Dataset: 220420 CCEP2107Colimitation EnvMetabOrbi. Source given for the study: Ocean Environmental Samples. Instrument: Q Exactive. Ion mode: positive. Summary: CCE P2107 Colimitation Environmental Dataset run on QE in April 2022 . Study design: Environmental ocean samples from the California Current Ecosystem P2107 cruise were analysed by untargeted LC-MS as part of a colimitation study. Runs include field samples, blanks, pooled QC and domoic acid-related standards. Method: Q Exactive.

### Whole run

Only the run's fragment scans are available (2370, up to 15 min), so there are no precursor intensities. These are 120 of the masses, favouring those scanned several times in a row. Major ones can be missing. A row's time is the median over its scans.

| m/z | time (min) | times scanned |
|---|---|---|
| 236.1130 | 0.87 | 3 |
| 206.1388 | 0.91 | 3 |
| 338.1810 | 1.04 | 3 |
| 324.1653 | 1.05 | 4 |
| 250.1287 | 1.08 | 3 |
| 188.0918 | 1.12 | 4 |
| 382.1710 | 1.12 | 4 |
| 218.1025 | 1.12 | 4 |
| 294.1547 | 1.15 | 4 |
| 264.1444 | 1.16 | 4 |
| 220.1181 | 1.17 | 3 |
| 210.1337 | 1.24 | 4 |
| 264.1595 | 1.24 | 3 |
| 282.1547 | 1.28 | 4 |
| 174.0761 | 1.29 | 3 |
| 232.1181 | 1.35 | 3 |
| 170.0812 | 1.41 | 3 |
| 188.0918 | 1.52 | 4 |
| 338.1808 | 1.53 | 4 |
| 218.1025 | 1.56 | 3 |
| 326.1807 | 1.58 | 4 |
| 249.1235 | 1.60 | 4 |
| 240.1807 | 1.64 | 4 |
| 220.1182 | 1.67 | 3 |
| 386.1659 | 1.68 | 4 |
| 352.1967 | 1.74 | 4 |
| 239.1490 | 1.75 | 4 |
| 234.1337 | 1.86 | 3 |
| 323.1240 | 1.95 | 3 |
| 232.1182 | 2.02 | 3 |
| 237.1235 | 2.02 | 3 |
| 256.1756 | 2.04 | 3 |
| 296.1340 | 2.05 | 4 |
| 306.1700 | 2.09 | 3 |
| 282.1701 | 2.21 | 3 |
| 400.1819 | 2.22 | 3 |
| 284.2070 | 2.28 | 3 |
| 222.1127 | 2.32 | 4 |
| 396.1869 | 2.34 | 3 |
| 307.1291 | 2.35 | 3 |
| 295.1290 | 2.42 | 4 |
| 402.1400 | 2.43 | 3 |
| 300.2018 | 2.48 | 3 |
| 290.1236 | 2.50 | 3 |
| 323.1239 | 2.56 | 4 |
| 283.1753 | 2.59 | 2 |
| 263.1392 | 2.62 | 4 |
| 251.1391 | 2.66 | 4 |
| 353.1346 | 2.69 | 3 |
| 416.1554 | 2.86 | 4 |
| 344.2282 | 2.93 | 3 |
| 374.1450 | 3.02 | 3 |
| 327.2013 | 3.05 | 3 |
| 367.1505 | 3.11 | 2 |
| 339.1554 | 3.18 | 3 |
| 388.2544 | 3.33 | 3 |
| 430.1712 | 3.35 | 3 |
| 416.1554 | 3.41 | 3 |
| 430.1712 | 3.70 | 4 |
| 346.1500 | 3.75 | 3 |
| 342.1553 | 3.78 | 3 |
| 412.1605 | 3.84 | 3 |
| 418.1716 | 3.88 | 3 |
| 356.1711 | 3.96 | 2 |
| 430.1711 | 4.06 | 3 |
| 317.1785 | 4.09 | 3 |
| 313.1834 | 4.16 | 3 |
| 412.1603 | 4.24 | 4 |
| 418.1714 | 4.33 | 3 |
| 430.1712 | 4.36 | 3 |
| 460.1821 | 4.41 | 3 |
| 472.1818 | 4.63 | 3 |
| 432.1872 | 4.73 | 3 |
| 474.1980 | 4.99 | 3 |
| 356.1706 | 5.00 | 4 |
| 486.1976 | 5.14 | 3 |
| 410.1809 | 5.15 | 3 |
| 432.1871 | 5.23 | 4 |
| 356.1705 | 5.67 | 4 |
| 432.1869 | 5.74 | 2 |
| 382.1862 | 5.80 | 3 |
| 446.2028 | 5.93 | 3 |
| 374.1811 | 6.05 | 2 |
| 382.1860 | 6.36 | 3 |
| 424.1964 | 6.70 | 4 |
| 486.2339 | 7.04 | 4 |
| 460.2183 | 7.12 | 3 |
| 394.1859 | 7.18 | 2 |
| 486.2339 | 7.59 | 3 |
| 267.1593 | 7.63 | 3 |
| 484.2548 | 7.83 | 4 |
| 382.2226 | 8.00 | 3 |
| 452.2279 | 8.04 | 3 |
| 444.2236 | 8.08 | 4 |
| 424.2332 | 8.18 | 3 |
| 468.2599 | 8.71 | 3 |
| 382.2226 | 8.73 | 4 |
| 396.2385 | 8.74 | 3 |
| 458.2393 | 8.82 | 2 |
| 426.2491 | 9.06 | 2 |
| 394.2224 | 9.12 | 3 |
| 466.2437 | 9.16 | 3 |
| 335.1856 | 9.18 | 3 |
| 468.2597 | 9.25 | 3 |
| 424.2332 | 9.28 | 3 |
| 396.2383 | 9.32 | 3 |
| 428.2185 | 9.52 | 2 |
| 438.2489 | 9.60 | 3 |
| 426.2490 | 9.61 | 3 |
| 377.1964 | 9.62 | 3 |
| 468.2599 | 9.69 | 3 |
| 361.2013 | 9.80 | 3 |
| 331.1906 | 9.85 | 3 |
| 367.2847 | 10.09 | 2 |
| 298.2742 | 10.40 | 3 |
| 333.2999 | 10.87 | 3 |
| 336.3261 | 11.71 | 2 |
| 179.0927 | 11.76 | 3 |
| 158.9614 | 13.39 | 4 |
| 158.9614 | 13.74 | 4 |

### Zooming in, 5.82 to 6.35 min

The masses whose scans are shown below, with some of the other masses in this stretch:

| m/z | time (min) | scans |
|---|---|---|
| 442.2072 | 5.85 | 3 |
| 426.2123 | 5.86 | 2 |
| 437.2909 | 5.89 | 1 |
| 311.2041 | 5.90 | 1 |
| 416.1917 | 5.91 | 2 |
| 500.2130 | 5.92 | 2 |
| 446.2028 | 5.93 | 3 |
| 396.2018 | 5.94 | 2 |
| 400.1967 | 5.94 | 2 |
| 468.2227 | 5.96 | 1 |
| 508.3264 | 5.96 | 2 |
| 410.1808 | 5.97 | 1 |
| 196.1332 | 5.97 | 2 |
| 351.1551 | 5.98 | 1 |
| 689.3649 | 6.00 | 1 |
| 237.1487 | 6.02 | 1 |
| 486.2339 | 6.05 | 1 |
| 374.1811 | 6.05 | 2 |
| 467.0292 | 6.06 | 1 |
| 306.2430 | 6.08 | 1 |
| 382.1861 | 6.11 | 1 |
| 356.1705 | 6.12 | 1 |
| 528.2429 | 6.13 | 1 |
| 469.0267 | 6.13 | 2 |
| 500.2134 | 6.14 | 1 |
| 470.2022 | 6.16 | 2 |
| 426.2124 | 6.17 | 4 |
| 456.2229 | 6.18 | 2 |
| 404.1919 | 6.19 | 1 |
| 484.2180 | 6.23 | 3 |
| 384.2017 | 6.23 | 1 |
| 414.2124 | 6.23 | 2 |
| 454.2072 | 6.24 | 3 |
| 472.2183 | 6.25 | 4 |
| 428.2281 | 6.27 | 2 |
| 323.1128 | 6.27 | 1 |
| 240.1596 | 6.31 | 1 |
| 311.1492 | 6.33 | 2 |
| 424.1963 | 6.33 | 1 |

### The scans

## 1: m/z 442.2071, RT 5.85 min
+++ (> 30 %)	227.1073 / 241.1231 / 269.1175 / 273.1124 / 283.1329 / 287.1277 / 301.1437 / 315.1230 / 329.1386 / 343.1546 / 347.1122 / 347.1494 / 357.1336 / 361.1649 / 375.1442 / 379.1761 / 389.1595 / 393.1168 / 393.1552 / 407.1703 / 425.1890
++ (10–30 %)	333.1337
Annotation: Likely formula C21H28O9 ([M+NH4]+, ion C21H32NO9+).
Fragment ions:
407.1703 C21H27O8+
393.1552 C20H25O8+
389.1595 C21H25O7+
379.1761 C20H27O7+
375.1442 C20H23O7+
361.1649 C20H25O6+
357.1336 C20H21O6+
347.1494 C19H23O6+
347.1122 C18H19O7+
343.1546 C20H23O5+
333.1337 C18H21O6+
329.1386 C19H21O5+
315.1230 C18H19O5+
301.1437 C18H21O4+
283.1329 C18H19O3+
241.1231 C16H17O2+
227.1073 C15H15O2+

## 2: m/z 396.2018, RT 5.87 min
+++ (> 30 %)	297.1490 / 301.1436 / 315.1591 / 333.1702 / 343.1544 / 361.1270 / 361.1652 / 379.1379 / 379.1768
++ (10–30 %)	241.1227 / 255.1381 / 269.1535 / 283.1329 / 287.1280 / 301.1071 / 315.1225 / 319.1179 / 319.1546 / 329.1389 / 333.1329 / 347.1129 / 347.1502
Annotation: Likely formula C20H26O7 ([M+NH4]+, ion C20H30NO7+).
Fragment ions:
361.1652 C20H25O6+
347.1502 C19H23O6+
343.1544 C20H23O5+
333.1702 C19H25O5+
333.1329 C18H21O6+
329.1389 C19H21O5+
319.1546 C18H23O5+
319.1179 C17H19O6+
315.1591 C19H23O4+
315.1225 C18H19O5+
301.1436 C18H21O4+
301.1071 C17H17O5+
297.1490 C19H21O3+
287.1280 C17H19O4+
283.1329 C18H19O3+
269.1535 C18H21O2+
255.1381 C17H19O2+

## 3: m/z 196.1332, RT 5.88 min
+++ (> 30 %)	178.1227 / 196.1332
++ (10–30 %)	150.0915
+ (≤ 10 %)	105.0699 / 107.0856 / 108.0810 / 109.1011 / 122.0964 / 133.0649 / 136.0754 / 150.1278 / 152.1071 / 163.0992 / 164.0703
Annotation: The ion is C11H18NO2+.
Fragment ions:
196.1332 precursor
178.1227 C11H16NO+
150.0915 C9H12NO+

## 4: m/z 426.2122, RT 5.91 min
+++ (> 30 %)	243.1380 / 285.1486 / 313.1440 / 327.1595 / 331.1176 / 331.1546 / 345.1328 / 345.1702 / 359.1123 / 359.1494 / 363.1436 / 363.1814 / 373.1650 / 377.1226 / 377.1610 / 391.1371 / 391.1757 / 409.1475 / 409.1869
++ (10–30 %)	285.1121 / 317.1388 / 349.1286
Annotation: Likely formula C21H28O8 ([M+NH4]+, ion C21H32NO8+).
Fragment ions:
409.1869 C21H29O8+
391.1757 C21H27O7+
377.1610 C20H25O7+
373.1650 C21H25O6+
363.1814 C20H27O6+
363.1436 C19H23O7+
359.1494 C20H23O6+
349.1286 C18H21O7+
345.1702 C20H25O5+
345.1328 C19H21O6+
331.1546 C19H23O5+
331.1176 C18H19O6+
327.1595 C20H23O4+
317.1388 C18H21O5+
313.1440 C19H21O4+
285.1486 C18H21O3+
243.1380 C16H19O2+

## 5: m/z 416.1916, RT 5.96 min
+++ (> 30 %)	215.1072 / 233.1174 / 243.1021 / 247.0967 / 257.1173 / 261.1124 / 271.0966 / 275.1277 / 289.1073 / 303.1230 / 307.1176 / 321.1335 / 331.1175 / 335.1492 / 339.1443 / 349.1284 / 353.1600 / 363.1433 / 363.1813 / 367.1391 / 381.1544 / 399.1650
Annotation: Likely formula C19H26O9 ([M+NH4]+, ion C19H30NO9+).
Fragment ions:
399.1650 C19H27O9+
381.1544 C19H25O8+
367.1391 C18H23O8+
363.1433 C19H23O7+
353.1600 C18H25O7+
349.1284 C18H21O7+
339.1443 C17H23O7+
335.1492 C18H23O6+
331.1175 C18H19O6+
321.1335 C17H21O6+
307.1176 C16H19O6+
303.1230 C17H19O5+
289.1073 C16H17O5+
275.1277 C16H19O4+
271.0966 C16H15O4+
257.1173 C16H17O3+
233.1174 C14H17O3+
215.1072 C14H15O2+

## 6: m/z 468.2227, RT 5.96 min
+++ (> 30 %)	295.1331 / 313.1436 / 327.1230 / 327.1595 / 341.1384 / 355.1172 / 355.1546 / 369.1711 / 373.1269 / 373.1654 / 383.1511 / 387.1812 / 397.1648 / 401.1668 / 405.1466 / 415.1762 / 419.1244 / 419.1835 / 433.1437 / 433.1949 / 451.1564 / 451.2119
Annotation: Likely formula C23H30O9 ([M+NH4]+, ion C23H34NO9+).

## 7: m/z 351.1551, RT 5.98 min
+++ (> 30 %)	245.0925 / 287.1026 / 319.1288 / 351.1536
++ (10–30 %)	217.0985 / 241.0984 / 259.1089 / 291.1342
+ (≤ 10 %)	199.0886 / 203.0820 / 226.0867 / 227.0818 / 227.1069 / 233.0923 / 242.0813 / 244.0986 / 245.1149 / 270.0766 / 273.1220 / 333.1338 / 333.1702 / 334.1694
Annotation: The ion is C17H23N2O6+.
Fragment ions:
351.1536 precursor
319.1288 C16H19N2O5+
291.1342 C15H19N2O4+
287.1026 C15H15N2O4+
270.0766 C15H12NO4+
259.1089 C14H15N2O3+
245.0925 C13H13N2O3+
242.0813 C14H12NO3+
226.0867 C14H12NO2+
203.0820 C11H11N2O2+

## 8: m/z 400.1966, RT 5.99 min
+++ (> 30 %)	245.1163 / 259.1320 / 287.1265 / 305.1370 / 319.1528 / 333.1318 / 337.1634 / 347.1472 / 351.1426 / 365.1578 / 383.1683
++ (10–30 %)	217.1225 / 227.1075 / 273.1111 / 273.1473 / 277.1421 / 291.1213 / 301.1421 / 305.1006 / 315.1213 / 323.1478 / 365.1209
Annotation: The ion is C19H30NO8+. This scan alone may not settle the call.

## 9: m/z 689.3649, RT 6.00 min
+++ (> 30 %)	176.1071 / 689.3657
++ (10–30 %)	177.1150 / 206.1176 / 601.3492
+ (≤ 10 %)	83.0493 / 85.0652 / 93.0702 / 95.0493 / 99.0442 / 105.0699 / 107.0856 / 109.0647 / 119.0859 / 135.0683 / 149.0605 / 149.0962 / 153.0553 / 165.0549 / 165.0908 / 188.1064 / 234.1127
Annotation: Tentative formulas, best first: C36H53N2O11+ 0.31. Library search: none.

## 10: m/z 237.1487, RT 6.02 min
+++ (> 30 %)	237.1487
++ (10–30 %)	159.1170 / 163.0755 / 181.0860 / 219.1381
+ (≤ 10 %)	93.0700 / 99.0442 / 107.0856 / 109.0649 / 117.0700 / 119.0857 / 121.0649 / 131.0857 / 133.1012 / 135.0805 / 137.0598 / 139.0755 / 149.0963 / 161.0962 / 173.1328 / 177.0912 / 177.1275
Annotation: Likely formula C14H20O3 ([M+H]+, ion C14H21O3+).
Fragment ions:
237.1487 precursor
219.1381 C14H19O2+
181.0860 C10H13O3+
177.1275 C12H17O+
177.0912 C11H13O2+
173.1328 C13H17+
163.0755 C10H11O2+
161.0962 C11H13O+
159.1170 C12H15+
149.0963 C10H13O+
139.0755 C8H11O2+
137.0598 C8H9O2+
135.0805 C9H11O+
133.1012 C10H13+
131.0857 C10H11+
121.0649 C8H9O+
119.0857 C9H11+
117.0700 C9H9+
109.0649 C7H9O+
107.0856 C8H11+
99.0442 C5H7O2+
93.0700 C7H9+

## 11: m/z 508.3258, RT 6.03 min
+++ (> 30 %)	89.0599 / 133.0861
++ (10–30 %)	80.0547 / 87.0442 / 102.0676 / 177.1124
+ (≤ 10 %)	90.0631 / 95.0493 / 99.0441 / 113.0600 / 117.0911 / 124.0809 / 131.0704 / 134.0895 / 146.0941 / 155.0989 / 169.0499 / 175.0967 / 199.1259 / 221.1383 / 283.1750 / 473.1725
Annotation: The ion is C28H46NO7+. This scan alone may not settle the call.
Fragment ions:
131.0704 C6H11O3+
87.0442 C4H7O2+

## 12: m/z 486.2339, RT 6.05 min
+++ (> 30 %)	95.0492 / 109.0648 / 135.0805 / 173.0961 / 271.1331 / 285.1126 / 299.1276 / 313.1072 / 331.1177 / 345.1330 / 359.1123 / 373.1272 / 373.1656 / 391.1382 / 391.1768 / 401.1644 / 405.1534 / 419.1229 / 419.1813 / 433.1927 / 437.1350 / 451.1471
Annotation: The ion is C23H36NO10+.

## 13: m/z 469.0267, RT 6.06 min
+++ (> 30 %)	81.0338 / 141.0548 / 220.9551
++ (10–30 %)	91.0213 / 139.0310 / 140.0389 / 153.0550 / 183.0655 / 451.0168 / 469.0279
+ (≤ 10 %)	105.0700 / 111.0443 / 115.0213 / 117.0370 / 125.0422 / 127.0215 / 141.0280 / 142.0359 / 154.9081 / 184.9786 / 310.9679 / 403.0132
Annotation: Mass differences fit H2O to 451.0168. Small ions: 153.0550 C8H9O3+, 141.0548 C7H9O3+, 111.0443 C6H7O2+, 105.0700 C8H9+, 81.0338 C5H5O+. No formula scored well. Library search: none.

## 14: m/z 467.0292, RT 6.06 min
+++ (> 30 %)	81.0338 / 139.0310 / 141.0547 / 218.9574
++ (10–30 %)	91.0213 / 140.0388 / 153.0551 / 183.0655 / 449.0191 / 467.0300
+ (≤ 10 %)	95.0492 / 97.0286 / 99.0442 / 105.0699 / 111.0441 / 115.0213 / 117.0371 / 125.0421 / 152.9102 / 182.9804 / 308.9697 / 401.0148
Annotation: Mass differences fit H2O to 449.0191. Small ions: 153.0551 C8H9O3+, 141.0547 C7H9O3+, 111.0441 C6H7O2+, 105.0699 C8H9+, 99.0442 C5H7O2+, 95.0492 C6H7O+, 81.0338 C5H5O+. No formula scored well. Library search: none.

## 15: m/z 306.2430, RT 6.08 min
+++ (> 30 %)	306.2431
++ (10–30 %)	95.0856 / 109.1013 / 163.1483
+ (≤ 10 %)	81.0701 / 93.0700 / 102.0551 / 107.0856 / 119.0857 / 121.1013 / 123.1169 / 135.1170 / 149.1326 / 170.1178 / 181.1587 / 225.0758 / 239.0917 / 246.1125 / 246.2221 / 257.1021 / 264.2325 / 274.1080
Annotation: The ion is C19H32NO2+.
Fragment ions:
306.2431 precursor
264.2325 C17H30NO+
246.2221 C17H28N+
181.1587 C12H21O+
170.1178 C9H16NO2+
163.1483 C12H19+
149.1326 C11H17+
135.1170 C10H15+
123.1169 C9H15+
121.1013 C9H13+
119.0857 C9H11+
109.1013 C8H13+
107.0856 C8H11+
102.0551 C4H8NO2+
95.0856 C7H11+
93.0700 C7H9+
81.0701 C6H9+

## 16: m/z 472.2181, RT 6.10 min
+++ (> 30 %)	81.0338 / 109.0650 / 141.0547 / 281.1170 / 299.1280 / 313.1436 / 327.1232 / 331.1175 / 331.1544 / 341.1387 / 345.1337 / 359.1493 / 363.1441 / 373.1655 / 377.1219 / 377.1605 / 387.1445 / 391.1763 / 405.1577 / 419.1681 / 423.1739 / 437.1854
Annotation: Likely formula C22H30O10 ([M+NH4]+, ion C22H34NO10+).

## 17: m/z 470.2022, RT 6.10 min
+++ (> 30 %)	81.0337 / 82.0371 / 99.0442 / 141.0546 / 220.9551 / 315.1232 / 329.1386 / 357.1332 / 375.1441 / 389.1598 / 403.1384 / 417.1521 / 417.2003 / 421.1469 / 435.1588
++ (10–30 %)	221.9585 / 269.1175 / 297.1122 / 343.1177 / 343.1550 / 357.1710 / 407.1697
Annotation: The ion is C22H32NO10+.
Fragment ions:
417.2003 C19H31NO9+•
407.1697 C21H27O8+
403.1384 C21H23O8+
389.1598 C21H25O7+
375.1441 C20H23O7+
357.1710 C21H25O5+
357.1332 C20H21O6+
343.1550 C20H23O5+
343.1177 C19H19O6+
329.1386 C19H21O5+
141.0546 C7H9O3+
99.0442 C5H7O2+
81.0337 C5H5O+

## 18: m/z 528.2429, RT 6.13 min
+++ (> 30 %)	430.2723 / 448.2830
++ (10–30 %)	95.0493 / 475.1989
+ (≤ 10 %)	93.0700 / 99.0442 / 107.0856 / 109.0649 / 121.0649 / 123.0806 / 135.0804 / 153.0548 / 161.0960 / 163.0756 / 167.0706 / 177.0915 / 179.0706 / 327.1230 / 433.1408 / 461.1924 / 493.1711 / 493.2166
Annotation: Small ions: 167.0706 C9H11O3+, 153.0548 C8H9O3+, 135.0804 C9H11O+, 123.0806 C8H11O+, 121.0649 C8H9O+, 109.0649 C7H9O+, 107.0856 C8H11+, 99.0442 C5H7O2+, 95.0493 C6H7O+, 93.0700 C7H9+. No formula scored well. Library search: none.

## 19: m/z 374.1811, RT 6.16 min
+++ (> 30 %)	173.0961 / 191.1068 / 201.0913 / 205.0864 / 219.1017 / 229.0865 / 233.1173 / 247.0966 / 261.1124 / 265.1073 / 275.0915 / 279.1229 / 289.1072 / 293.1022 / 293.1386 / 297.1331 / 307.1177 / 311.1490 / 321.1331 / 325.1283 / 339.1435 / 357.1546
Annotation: Likely formula C17H24O8 ([M+NH4]+, ion C17H28NO8+).
Fragment ions:
357.1546 C17H25O8+
339.1435 C17H23O7+
325.1283 C16H21O7+
321.1331 C17H21O6+
311.1490 C16H23O6+
307.1177 C16H19O6+
297.1331 C15H21O6+
293.1386 C16H21O5+
293.1022 C15H17O6+
289.1072 C16H17O5+
279.1229 C15H19O5+
275.0915 C15H15O5+
265.1073 C14H17O5+
261.1124 C15H17O4+
247.0966 C14H15O4+
233.1173 C14H17O3+
229.0865 C14H13O3+
205.0864 C12H13O3+
201.0913 C13H13O2+
191.1068 C12H15O2+
173.0961 C12H13O+

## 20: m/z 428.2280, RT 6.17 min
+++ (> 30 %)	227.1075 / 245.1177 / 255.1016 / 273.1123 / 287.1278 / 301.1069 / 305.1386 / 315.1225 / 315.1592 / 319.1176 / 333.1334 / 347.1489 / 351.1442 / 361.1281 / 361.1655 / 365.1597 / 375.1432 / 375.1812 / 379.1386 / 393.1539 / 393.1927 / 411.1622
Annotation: Likely formula C21H30O8 ([M+NH4]+, ion C21H34NO8+).

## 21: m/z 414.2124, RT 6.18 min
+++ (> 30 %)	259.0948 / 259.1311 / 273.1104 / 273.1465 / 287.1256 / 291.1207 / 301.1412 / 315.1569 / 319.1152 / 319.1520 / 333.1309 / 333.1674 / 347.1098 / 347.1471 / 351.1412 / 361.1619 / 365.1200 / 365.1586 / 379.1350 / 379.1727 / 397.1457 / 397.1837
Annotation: The ion is C20H32NO8+. This scan alone may not settle the call.

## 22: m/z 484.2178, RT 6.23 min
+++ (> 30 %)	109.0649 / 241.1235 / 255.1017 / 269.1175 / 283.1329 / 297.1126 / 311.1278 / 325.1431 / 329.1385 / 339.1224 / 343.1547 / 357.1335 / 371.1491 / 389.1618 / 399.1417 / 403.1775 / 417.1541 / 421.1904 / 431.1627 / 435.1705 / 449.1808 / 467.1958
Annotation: Likely formula C23H30O10 ([M+NH4]+, ion C23H34NO10+).
Fragment ions:
449.1808 C23H29O9+
417.1541 C22H25O8+
371.1491 C21H23O6+
357.1335 C20H21O6+
343.1547 C20H23O5+
339.1224 C20H19O5+
325.1431 C20H21O4+
255.1017 C16H15O3+
241.1235 C16H17O2+
109.0649 C7H9O+

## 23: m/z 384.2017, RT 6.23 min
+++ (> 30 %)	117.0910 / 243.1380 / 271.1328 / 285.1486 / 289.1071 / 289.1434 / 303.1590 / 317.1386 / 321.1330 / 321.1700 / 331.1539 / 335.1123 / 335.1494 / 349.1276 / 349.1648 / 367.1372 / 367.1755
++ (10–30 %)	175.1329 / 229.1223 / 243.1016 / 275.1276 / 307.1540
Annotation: Likely formula C19H26O7 ([M+NH4]+, ion C19H30NO7+).
Fragment ions:
367.1755 C19H27O7+
349.1648 C19H25O6+
335.1494 C18H23O6+
331.1539 C19H23O5+
321.1700 C18H25O5+
321.1330 C17H21O6+
317.1386 C18H21O5+
307.1540 C17H23O5+
303.1590 C18H23O4+
289.1434 C17H21O4+
289.1071 C16H17O5+
285.1486 C18H21O3+
275.1276 C16H19O4+
271.1328 C17H19O3+
243.1380 C16H19O2+
175.1329 C9H19O3+
117.0910 C6H13O2+

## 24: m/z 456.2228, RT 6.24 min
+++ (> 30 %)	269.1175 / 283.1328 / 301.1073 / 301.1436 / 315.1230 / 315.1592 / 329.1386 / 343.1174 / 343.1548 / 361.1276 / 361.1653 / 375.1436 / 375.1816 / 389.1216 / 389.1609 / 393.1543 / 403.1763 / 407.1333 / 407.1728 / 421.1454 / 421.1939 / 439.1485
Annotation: Likely formula C22H30O9 ([M+NH4]+, ion C22H34NO9+).
Fragment ions:
403.1763 C22H27O7+
393.1543 C20H25O8+
389.1609 C21H25O7+
375.1816 C21H27O6+
375.1436 C20H23O7+
361.1653 C20H25O6+
361.1276 C19H21O7+
343.1548 C20H23O5+
343.1174 C19H19O6+
329.1386 C19H21O5+
315.1592 C19H23O4+

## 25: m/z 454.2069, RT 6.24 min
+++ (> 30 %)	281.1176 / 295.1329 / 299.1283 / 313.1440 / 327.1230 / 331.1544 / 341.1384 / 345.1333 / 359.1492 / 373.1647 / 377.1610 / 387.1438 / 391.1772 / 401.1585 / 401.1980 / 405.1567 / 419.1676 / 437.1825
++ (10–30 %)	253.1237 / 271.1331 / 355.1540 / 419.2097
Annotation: Likely formula C22H28O9 ([M+NH4]+, ion C22H32NO9+).
Fragment ions:
387.1438 C21H23O7+
377.1610 C20H25O7+
373.1647 C21H25O6+
359.1492 C20H23O6+
355.1540 C21H23O5+
345.1333 C19H21O6+
341.1384 C20H21O5+
331.1544 C19H23O5+
327.1230 C19H19O5+
313.1440 C19H21O4+
295.1329 C19H19O3+
271.1331 C17H19O3+

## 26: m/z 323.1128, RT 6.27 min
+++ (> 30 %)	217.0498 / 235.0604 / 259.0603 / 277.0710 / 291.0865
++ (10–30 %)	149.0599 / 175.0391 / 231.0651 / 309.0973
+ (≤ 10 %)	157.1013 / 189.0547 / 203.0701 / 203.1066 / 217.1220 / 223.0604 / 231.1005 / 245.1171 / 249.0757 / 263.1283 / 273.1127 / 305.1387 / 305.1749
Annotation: Likely formula C16H18O7 ([M+H]+, ion C16H19O7+).
Fragment ions:
309.0973 C15H17O7+
291.0865 C15H15O6+
277.0710 C14H13O6+
259.0603 C14H11O5+
249.0757 C13H13O5+
245.1171 C15H17O3+
235.0604 C12H11O5+
231.0651 C13H11O4+
223.0604 C11H11O5+
217.1220 C14H17O2+
217.0498 C12H9O4+
203.1066 C13H15O2+
203.0701 C12H11O3+
189.0547 C11H9O3+
175.0391 C10H7O3+
157.1013 C12H13+
149.0599 C9H9O2+

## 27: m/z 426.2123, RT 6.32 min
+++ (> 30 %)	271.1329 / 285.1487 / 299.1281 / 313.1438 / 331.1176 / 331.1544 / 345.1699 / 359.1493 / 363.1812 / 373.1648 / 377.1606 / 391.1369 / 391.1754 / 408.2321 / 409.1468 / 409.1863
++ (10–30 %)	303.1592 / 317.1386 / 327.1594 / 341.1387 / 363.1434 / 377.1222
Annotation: Likely formula C21H28O8 ([M+NH4]+, ion C21H32NO8+).
Fragment ions:
409.1863 C21H29O8+
391.1754 C21H27O7+
377.1606 C20H25O7+
373.1648 C21H25O6+
363.1812 C20H27O6+
363.1434 C19H23O7+
359.1493 C20H23O6+
345.1699 C20H25O5+
341.1387 C20H21O5+
331.1544 C19H23O5+
331.1176 C18H19O6+
327.1594 C20H23O4+
317.1386 C18H21O5+
313.1438 C19H21O4+
303.1592 C18H23O4+
299.1281 C18H19O4+
285.1487 C18H21O3+

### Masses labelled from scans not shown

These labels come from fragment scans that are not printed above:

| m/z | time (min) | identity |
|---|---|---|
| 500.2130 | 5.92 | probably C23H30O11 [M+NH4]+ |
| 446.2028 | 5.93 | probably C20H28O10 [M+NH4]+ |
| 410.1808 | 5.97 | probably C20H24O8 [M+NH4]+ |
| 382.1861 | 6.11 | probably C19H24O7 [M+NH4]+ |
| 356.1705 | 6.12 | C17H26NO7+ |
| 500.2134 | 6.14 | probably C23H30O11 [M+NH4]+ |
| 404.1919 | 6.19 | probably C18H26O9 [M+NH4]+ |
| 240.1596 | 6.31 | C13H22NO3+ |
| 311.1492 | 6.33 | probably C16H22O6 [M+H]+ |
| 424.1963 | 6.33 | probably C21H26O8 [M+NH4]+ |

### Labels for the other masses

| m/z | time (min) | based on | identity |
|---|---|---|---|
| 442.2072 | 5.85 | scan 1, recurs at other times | probably C21H28O9 [M+NH4]+ (perhaps background, or a peak's tail) |
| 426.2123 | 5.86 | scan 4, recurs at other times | probably C21H28O8 [M+NH4]+ (perhaps background, or a peak's tail) |
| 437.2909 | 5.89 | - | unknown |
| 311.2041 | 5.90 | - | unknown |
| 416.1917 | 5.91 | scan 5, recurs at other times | probably C19H26O9 [M+NH4]+ (perhaps background, or a peak's tail) |
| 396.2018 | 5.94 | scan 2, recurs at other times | probably C20H26O7 [M+NH4]+ (perhaps background, or a peak's tail) |
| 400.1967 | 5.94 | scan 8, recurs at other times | probably C19H30NO8+ (perhaps background, or a peak's tail) |
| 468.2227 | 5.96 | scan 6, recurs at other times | probably C23H30O9 [M+NH4]+ (perhaps background, or a peak's tail) |
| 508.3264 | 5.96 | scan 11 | probably C28H46NO7+ |
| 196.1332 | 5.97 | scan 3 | C11H18NO2+ |
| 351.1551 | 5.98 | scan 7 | C17H23N2O6+ |
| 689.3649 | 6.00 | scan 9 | unknown |
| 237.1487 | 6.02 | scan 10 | probably C14H20O3 [M+H]+ |
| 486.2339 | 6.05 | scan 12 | probably C23H36NO10+ |
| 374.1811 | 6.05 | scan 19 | probably C17H24O8 [M+NH4]+ |
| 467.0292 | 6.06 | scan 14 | unknown |
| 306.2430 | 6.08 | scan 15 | C19H32NO2+ |
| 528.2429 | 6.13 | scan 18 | unknown |
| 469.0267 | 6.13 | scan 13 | unknown |
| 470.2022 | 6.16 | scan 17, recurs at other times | C22H32NO10+ (perhaps background, or a peak's tail) |
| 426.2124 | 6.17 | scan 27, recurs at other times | probably C21H28O8 [M+NH4]+ (perhaps background, or a peak's tail) |
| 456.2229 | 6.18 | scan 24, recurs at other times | probably C22H30O9 [M+NH4]+ (perhaps background, or a peak's tail) |
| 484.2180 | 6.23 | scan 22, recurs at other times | probably C23H30O10 [M+NH4]+ (perhaps background, or a peak's tail) |
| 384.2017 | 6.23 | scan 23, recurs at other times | probably C19H26O7 [M+NH4]+ (perhaps background, or a peak's tail) |
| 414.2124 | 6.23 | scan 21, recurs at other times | probably C20H32NO8+ (perhaps background, or a peak's tail) |
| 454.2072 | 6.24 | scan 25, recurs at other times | probably C22H28O9 [M+NH4]+ (perhaps background, or a peak's tail) |
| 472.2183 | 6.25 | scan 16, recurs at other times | probably C22H30O10 [M+NH4]+ (perhaps background, or a peak's tail) |
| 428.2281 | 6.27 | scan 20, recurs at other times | probably C21H30O8 [M+NH4]+ (perhaps background, or a peak's tail) |
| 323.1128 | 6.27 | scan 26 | probably C16H18O7 [M+H]+ |